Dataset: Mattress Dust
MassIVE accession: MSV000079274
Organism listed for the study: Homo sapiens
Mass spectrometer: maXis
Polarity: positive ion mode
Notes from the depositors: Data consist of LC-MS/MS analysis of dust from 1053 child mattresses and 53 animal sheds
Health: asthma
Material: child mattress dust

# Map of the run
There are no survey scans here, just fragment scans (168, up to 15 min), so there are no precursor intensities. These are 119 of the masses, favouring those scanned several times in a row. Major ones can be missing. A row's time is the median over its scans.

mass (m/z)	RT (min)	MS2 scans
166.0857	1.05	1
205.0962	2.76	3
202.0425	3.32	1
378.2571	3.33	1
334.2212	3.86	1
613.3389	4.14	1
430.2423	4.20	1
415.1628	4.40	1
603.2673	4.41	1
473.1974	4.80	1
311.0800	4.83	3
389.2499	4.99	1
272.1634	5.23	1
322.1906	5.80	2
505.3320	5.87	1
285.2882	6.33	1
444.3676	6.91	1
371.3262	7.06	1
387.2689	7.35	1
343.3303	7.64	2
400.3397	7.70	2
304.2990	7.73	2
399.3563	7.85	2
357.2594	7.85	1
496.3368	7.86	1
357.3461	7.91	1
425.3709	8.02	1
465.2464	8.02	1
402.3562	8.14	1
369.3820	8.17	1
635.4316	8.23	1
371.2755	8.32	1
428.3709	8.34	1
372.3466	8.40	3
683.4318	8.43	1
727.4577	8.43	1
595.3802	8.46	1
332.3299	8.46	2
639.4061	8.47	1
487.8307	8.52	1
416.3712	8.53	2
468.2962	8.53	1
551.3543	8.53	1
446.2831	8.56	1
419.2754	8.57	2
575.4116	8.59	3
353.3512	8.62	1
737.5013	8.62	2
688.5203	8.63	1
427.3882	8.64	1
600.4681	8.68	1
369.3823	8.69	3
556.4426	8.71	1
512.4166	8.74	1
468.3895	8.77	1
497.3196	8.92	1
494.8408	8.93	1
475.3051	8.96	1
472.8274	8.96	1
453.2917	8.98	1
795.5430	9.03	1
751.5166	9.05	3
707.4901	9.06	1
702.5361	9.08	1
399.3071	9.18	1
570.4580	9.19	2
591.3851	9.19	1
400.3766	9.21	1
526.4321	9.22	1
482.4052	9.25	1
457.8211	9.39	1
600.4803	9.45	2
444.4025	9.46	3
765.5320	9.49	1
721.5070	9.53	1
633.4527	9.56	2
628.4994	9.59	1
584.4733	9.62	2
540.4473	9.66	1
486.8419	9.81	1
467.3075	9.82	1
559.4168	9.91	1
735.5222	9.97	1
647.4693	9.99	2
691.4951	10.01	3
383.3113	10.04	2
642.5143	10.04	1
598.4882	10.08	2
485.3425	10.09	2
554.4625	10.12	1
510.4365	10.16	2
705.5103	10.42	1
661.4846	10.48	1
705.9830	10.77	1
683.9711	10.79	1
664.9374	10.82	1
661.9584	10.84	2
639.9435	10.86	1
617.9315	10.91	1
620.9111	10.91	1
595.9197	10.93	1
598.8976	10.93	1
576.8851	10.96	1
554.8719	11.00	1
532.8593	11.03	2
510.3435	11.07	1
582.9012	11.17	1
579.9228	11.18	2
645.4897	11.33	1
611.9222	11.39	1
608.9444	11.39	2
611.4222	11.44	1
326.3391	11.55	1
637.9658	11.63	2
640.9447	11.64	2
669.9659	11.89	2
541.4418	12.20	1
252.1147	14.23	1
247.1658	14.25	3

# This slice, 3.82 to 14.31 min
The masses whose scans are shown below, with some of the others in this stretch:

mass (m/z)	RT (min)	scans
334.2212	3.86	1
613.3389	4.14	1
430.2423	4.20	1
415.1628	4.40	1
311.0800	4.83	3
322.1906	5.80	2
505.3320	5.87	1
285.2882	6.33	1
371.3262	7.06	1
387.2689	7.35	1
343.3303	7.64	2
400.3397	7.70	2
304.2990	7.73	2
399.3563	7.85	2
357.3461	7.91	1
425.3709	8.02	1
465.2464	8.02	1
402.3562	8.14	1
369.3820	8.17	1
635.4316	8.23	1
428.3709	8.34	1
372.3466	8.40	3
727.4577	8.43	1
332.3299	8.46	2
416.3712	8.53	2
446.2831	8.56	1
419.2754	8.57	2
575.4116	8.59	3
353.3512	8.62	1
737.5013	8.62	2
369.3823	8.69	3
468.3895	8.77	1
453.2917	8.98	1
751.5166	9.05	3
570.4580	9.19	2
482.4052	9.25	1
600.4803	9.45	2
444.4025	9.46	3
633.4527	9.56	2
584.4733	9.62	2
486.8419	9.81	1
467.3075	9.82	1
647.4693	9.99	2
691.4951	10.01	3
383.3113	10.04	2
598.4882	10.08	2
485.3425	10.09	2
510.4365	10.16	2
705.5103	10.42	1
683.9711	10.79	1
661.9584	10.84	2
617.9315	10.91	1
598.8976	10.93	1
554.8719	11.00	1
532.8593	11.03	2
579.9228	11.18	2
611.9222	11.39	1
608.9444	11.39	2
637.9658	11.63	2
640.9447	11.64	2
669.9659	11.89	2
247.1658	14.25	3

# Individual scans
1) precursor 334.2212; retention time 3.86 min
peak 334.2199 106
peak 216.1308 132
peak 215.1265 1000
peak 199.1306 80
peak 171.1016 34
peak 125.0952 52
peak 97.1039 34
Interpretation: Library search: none. Formula candidates: C16H32NO6+ 0.49.

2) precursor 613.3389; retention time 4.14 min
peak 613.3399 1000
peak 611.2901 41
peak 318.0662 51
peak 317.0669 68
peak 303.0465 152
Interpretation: Composition C26H54NaO14+; not identified further. Another ion of the same compound would help confirm this.

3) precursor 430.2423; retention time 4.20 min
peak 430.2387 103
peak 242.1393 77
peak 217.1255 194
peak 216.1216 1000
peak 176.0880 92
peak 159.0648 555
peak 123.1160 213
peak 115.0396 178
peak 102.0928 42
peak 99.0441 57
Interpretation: [M+H]+ of C21H35NO8, probably COC(=O)CCC(=O)OCCN1C(C)(C)CC(OC(=O)CCC(=O)OC)CC1(C)C.
Possible structures for C21H35NO8 [M+H]+ (probability): COC(=O)CCC(=O)OCCN1C(C)(C)CC(OC(=O)CCC(=O)OC)CC1(C)C: 78% | none of these: 22%
Peaks: 430.2387 = precursor | 242.1393 = C12H20NO4+ | 216.1216 = C10H18NO4+ | 159.0648 = C7H11O4+ (piece *CCOC(=O)CCC(=O)OC) | 123.1160 = C9H15+ | 115.0396 = C5H7O3+ (piece *C(=O)CCC(=O)OC) | 102.0928 = C5H12NO+ | 99.0441 = C5H7O2+

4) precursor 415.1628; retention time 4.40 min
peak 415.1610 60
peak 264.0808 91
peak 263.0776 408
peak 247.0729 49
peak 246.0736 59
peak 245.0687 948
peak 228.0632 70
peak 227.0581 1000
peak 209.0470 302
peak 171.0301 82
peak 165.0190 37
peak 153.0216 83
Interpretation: [M+H]+ of C22H23NO7; a weak lead is Noscapine, COc1ccc2c(c1OC)C(=O)OC2C1c2c(cc3c(c2OC)OCO3)CCN1C or something close to it. The selected precursor is its M+1 isotope peak.

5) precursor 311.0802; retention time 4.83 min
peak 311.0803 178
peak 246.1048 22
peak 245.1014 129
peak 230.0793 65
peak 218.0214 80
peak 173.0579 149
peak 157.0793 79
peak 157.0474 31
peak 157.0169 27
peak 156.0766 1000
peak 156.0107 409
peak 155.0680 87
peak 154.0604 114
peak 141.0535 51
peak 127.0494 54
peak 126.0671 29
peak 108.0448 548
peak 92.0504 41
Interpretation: [M+H]+ of C12H14N4O4S, probably Sulfadimethoxine, COc1cc(NS(=O)(=O)c2ccc(N)cc2)nc(OC)n1.
Possible structures for C12H14N4O4S [M+H]+ (probability): Sulfadimethoxine, COc1cc(NS(=O)(=O)c2ccc(N)cc2)nc(OC)n1: 78% | sulphamoprine, COc1cc(OC)nc(NS(=O)(=O)c2ccc(N)cc2)n1: 9% | Sulfadoxine, COc1ncnc(NS(=O)(=O)c2ccc(N)cc2)c1OC: 5% | none of these: 8%
Peaks: 311.0803 = precursor | 245.1014 = C12H13N4O2+ | 156.0766 = C6H10N3O2+ (piece *Nc1cc(OC)nc(OC)n1) | 156.0107 = C6H6NO2S+ (piece *S(=O)(=O)c1ccc(N)cc1) | 154.0604 = C6H8N3O2+ (piece *Nc1cc(OC)nc(OC)n1) | 141.0535 = C7H9O3+ | 127.0494 = C5H7N2O2+ | 108.0448 = C6H6NO+ | 92.0504 = C6H6N+ (piece *c1ccc(N)cc1)

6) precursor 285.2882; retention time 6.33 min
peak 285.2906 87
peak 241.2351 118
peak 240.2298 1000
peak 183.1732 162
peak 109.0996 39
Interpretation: [M+H]+ of C17H36N2O; a weak lead is N-[3-(Dimethylamino)propyl]dodecanamide, CCCCCCCCCCCC(=O)NCCCN(C)C or something close to it.
Peaks: 285.2906 = precursor | 240.2298 = C15H30NO+ | 183.1732 = C12H23O+

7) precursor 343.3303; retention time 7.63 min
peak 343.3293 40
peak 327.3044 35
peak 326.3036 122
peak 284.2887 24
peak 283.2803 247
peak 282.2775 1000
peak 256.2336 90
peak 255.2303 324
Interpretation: Ion C20H43N2O2+, likely [M+H]+ of C20H42N2O2; structure open.
Peaks: 343.3293 = precursor | 326.3036 = C20H40NO2+ | 282.2775 = C18H36NO+ | 255.2303 = C16H31O2+

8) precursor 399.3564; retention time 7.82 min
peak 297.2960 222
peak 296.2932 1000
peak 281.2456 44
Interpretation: Likely pendecamaine, CCCCCCCCCCCCCCCC(=O)NCCC[N+](C)(C)CC(=O)[O-] or a close isomer (C23H46N2O3, [M+H]+).
Peaks: 296.2932 = C19H38NO+ | 281.2456 = C18H33O2+

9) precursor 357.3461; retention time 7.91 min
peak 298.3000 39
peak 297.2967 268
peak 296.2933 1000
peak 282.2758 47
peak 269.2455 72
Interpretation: [M+H]+ of C21H44N2O2; a weak lead is 3-(hexadecanoylamino)-N,N-dimethylpropan-1-amine oxide, CCCCCCCCCCCCCCCC(=O)NCCC[N+](C)(C)[O-] or something close to it. Class: Fatty Acyls.
Peaks: 296.2933 = C19H38NO+ | 282.2758 = C18H36NO+ | 269.2455 = C17H33O2+

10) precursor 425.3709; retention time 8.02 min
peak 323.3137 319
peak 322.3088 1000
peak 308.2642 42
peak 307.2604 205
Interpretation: Likely CCCCCCCCC=CCCCCCCCC(=O)NCCC[N+](C)(C)CC(=O)O or a close isomer (C25H48N2O3, [M+H]+).
Peaks: 322.3088 = C21H40NO+ | 307.2604 = C20H35O2+

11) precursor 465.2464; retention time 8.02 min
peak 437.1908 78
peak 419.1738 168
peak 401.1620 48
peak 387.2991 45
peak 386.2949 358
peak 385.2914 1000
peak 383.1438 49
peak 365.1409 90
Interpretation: [M+Na]+ of C20H42O8S; a weak lead is CCCCCCCCCCCCOCCOCCOCCOCCOS(=O)(=O)O or something close to it.
Peaks: 385.2914 = C20H42NaO5+

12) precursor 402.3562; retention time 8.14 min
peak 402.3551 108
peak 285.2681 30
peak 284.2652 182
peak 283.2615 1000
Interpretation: Likely 2-hexadecanoyloxyethyl-bis(2-hydroxyethyl)-methylazanium, CCCCCCCCCCCCCCCC(=O)OCC[N+](C)(CCO)CCO or a close isomer (C23H48NO4, [M]+).
Peaks: 402.3551 = precursor | 283.2615 = C18H35O2+

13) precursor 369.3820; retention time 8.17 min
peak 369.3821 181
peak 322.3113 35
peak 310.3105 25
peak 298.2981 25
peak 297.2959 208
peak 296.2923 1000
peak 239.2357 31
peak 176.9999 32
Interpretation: Likely Stearamidopropyl dimethylamine, CCCCCCCCCCCCCCCCCC(=O)NCCCN(C)C or a close isomer (C23H48N2O, [M+H]+). Class: Fatty Acyls. A better scan would help confirm this.
Peaks: 369.3821 = precursor | 296.2923 = C19H38NO+

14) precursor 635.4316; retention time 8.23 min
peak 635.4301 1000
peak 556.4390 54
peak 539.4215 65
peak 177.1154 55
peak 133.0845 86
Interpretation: Ion C31H64NaO11+, likely [M+Na]+ of C31H64O11; structure open. Another ion of the same compound would help confirm this.
Peaks: 635.4301 = precursor | 539.4215 = C30H60NaO6+ | 133.0845 = C6H13O3+

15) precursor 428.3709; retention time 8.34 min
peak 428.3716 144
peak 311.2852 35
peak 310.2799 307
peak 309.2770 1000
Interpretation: [M]+ of C25H50NO4; a weak lead is CCCCCCCCC=CCCCCCCCC(=O)OCC[N+](C)(CCO)CCO or something close to it.
Peaks: 428.3716 = precursor | 309.2770 = C20H37O2+

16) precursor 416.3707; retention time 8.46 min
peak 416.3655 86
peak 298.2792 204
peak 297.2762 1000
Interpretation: Ion formula probably C24H50NO4+.
Possible structures for C24H50NO4 [M]+ (probability): CCCCCCCCCCCCCCCCC(=O)OCC[N+](C)(CCO)CCO (in silico): 11% | none of these: 89%
Peaks: 297.2762 = C19H37O2+

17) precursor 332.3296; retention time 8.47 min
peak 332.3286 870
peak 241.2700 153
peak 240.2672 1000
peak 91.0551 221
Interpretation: [M]+ of C23H42N; a weak lead is dodecyl-[(4-ethylphenyl)methyl]-dimethylazanium, CCCCCCCCCCCC[N+](C)(C)Cc1ccc(CC)cc1 or something close to it. A better scan would help confirm this.
Peaks: 332.3286 = precursor | 240.2672 = C16H34N+ | 91.0551 = C7H7+

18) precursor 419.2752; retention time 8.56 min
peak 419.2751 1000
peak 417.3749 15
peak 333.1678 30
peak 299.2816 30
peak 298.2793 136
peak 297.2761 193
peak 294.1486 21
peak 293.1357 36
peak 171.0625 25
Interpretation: Ion formula probably C23H40NaO5+. Another ion of the same compound would help confirm this.
Peaks: 419.2751 = precursor | 333.1678 = C17H26NaO5+ | 297.2761 = C19H37O2+ | 293.1357 = C14H22NaO5+ | 171.0625 = C6H12NaO4+

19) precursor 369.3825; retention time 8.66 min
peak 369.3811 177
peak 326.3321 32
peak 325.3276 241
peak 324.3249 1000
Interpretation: Likely Stearamidopropyl dimethylamine, CCCCCCCCCCCCCCCCCC(=O)NCCCN(C)C or a close isomer (C23H48N2O, [M+H]+). Class: Fatty Acyls.
Peaks: 369.3811 = precursor | 324.3249 = C21H42NO+

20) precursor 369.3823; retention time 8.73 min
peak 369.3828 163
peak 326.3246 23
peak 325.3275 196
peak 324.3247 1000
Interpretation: Likely Stearamidopropyl dimethylamine, CCCCCCCCCCCCCCCCCC(=O)NCCCN(C)C or a close isomer (C23H48N2O, [M+H]+).
Peaks: 369.3828 = precursor | 324.3247 = C21H42NO+

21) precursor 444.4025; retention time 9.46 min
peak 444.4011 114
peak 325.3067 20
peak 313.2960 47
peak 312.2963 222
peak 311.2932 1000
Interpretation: Ion formula probably C26H54NO4+.
Possible structures for C26H54NO4 [M]+ (probability): CCCCCCCCCCCCCCCCCC(=O)OCC[N+](C)(C)CCOCCO (in silico): 11% | none of these: 89%
Peaks: 444.4011 = precursor | 311.2932 = C20H39O2+

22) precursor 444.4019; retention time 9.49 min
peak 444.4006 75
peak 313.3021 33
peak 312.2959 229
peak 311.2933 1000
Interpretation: Ion formula probably C26H54NO4+.
Possible structures for C26H54NO4 [M]+ (probability): CCCCCCCCCCCCCCCCCC(=O)OCC[N+](C)(C)CCOCCO (in silico): 11% | none of these: 89%
Peaks: 444.4006 = precursor | 311.2933 = C20H39O2+

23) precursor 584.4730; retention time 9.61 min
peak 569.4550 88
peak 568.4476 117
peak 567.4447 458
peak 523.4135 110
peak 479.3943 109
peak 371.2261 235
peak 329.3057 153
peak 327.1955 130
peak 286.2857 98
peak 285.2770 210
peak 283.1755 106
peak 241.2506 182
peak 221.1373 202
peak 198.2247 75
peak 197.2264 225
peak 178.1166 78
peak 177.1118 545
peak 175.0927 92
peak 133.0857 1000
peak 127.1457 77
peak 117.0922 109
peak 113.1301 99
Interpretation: [M+NH4]+ of C30H62O9; a weak lead is CCCCCCCCCCCCCCOCCOCCOCCOCCOCCOCCOCCOCCO or something close to it. Class: Organooxygen compounds.
Peaks: 567.4447 = C30H63O9+ | 479.3943 = C26H55O7+ | 371.2261 = C16H35O9+ | 285.2770 = C18H37O2+ | 283.1755 = C12H27O7+ | 241.2506 = C16H33O+ | 221.1373 = C10H21O5+ | 197.2264 = C14H29+ | 177.1118 = C8H17O4+ | 133.0857 = C6H13O3+ | 117.0922 = C6H13O2+

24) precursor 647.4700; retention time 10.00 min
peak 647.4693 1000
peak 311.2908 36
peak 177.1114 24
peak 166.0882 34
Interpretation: Ion C33H68NaO10+, likely [M+Na]+ of C33H68O10; structure open. A better scan would help confirm this.
Possible structures for C33H68O10 [M+Na]+ (probability): CCCCCCCCCCCCCCCOCCOCCOCCOCCOCCOCCOCCOCCOCCO: 17% | CCCCCCCCCCCCOCC(C)OCC(C)OCC(C)OCCOCCOCCOCCOCCOCCO: 7% | CCCCCCCCCCCCCOCCOCCOCCOCCOCCOCCOCCOCCOCCOCC: 6% | none of these: 70%
Peaks: 647.4693 = precursor | 311.2908 = C20H39O2+ | 177.1114 = C8H17O4+

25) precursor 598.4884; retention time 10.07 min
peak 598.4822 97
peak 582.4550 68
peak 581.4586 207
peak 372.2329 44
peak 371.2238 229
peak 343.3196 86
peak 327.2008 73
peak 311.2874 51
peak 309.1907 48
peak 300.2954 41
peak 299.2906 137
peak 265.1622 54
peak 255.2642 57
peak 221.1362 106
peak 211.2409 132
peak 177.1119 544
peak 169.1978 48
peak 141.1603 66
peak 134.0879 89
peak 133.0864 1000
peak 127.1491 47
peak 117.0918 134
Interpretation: [M+NH4]+ of C31H64O9; a weak lead is CCCCCCCCCCCCCCCOCCOCCOCCOCCOCCOCCOCCOCCO or something close to it.
Possible structures for C31H64O9 [M+NH4]+ (probability): CCCCCCCCCCCCCCCOCCOCCOCCOCCOCCOCCOCCOCCO: 41% | none of these: 59%
Peaks: 598.4822 = precursor | 582.4550 = C30H64NO9+ | 581.4586 = C31H65O9+ | 371.2238 = C16H35O9+ | 327.2008 = C14H31O8+ | 309.1907 = C14H29O7+ | 265.1622 = C12H25O6+ | 211.2409 = C15H31+ | 127.1491 = C9H19+ | 117.0918 = C6H13O2+

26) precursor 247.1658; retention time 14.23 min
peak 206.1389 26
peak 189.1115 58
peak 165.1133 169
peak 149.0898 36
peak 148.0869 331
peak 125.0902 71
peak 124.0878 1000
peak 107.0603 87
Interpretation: Ion formula probably C12H19N6+.
Peaks: 189.1115 = C10H13N4+ | 165.1133 = C8H13N4+ | 148.0869 = C8H10N3+ | 124.0878 = C6H10N3+ | 107.0603 = C6H7N2+

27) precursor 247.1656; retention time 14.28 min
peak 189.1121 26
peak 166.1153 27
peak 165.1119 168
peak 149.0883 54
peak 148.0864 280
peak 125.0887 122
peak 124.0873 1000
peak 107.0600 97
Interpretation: Ion formula probably C12H19N6+.
Peaks: 165.1119 = C8H13N4+ | 148.0864 = C8H10N3+ | 124.0873 = C6H10N3+ | 107.0600 = C6H7N2+

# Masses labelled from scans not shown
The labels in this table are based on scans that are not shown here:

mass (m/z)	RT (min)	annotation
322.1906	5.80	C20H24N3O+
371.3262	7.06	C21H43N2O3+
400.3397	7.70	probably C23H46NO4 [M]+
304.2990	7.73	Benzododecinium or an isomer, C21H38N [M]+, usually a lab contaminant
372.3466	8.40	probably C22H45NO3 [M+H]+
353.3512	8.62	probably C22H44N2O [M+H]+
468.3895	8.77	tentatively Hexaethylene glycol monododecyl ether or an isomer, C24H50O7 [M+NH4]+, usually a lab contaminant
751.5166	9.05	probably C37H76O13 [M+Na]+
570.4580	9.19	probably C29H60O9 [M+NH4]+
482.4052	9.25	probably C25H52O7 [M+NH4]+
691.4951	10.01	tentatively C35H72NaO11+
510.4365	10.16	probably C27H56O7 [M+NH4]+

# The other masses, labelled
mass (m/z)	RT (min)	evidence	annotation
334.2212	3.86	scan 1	unlabelled
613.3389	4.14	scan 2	probably C26H54NaO14+
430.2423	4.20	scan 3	likely COC(=O)CCC(=O)OCCN1C(C)(C)CC(OC(=O)CCC(=O)OC)CC1(C)C, C21H35NO8 [M+H]+, usually a lab contaminant
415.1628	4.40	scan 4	perhaps an isotope peak of C22H24NO7+
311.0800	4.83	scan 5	likely Sulfadimethoxine, C12H14N4O4S [M+H]+, often an added standard
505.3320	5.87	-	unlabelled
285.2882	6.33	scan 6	tentatively N-[3-(Dimethylamino)propyl]dodecanamide or an isomer, C17H36N2O [M+H]+, usually a lab contaminant
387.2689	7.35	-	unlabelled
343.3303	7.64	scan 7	probably C20H42N2O2 [M+H]+
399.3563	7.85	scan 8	likely pendecamaine or an isomer, C23H46N2O3 [M+H]+, usually a lab contaminant
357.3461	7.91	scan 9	tentatively 3-(hexadecanoylamino)-N,N-dimethylpropan-1-amine oxide or an isomer, C21H44N2O2 [M+H]+, usually a lab contaminant
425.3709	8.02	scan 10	likely CCCCCCCCC=CCCCCCCCC(=O)NCCC[N+](C)(C)CC(=O)O or an isomer, C25H48N2O3 [M+H]+, usually a lab contaminant
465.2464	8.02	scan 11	tentatively CCCCCCCCCCCCOCCOCCOCCOCCOS(=O)(=O)O or an isomer, C20H42O8S [M+Na]+, usually a lab contaminant
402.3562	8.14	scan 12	likely 2-hexadecanoyloxyethyl-bis(2-hydroxyethyl)-methylazanium or an isomer, C23H48NO4 [M]+, usually a lab contaminant
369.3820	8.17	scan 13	likely Stearamidopropyl dimethylamine or an isomer, C23H48N2O [M+H]+, usually a lab contaminant
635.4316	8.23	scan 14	probably C31H64O11 [M+Na]+
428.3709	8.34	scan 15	tentatively CCCCCCCCC=CCCCCCCCC(=O)OCC[N+](C)(CCO)CCO or an isomer, C25H50NO4 [M]+, usually a lab contaminant
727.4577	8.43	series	probably an ethoxylated polymer, in a series 44.026 Da apart in neutral mass
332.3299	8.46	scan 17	tentatively dodecyl-[(4-ethylphenyl)methyl]-dimethylazanium or an isomer, C23H42N [M]+, usually a lab contaminant
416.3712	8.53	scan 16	tentatively C24H50NO4+
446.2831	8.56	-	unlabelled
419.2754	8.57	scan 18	tentatively C23H40NaO5+
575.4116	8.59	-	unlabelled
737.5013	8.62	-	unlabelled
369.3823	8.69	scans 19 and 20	likely Stearamidopropyl dimethylamine or an isomer, C23H48N2O [M+H]+, usually a lab contaminant
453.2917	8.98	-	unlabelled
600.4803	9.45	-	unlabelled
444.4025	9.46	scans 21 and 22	tentatively C26H54NO4+
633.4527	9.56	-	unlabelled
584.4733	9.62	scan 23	tentatively CCCCCCCCCCCCCCOCCOCCOCCOCCOCCOCCOCCOCCO or an isomer, C30H62O9 [M+NH4]+, usually a lab contaminant
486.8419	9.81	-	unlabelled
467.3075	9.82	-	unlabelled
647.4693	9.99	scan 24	probably C33H68O10 [M+Na]+
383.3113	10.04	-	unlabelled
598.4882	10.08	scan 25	tentatively CCCCCCCCCCCCCCCOCCOCCOCCOCCOCCOCCOCCOCCO or an isomer, C31H64O9 [M+NH4]+, usually a lab contaminant
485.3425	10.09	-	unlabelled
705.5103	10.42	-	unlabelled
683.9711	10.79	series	probably an ethoxylated polymer, in a series 44.026 Da apart in neutral mass
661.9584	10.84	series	probably an ethoxylated polymer, in a series 44.026 Da apart in neutral mass
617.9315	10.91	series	probably an ethoxylated polymer, in a series 44.026 Da apart in neutral mass
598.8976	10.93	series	probably an ethoxylated polymer, in a series 44.026 Da apart in neutral mass
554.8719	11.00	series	probably an ethoxylated polymer, in a series 44.026 Da apart in neutral mass
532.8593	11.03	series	probably an ethoxylated polymer, in a series 44.026 Da apart in neutral mass
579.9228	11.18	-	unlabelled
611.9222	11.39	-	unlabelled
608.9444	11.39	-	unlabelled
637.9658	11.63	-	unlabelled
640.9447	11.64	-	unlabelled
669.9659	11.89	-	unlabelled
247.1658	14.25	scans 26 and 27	tentatively C12H19N6+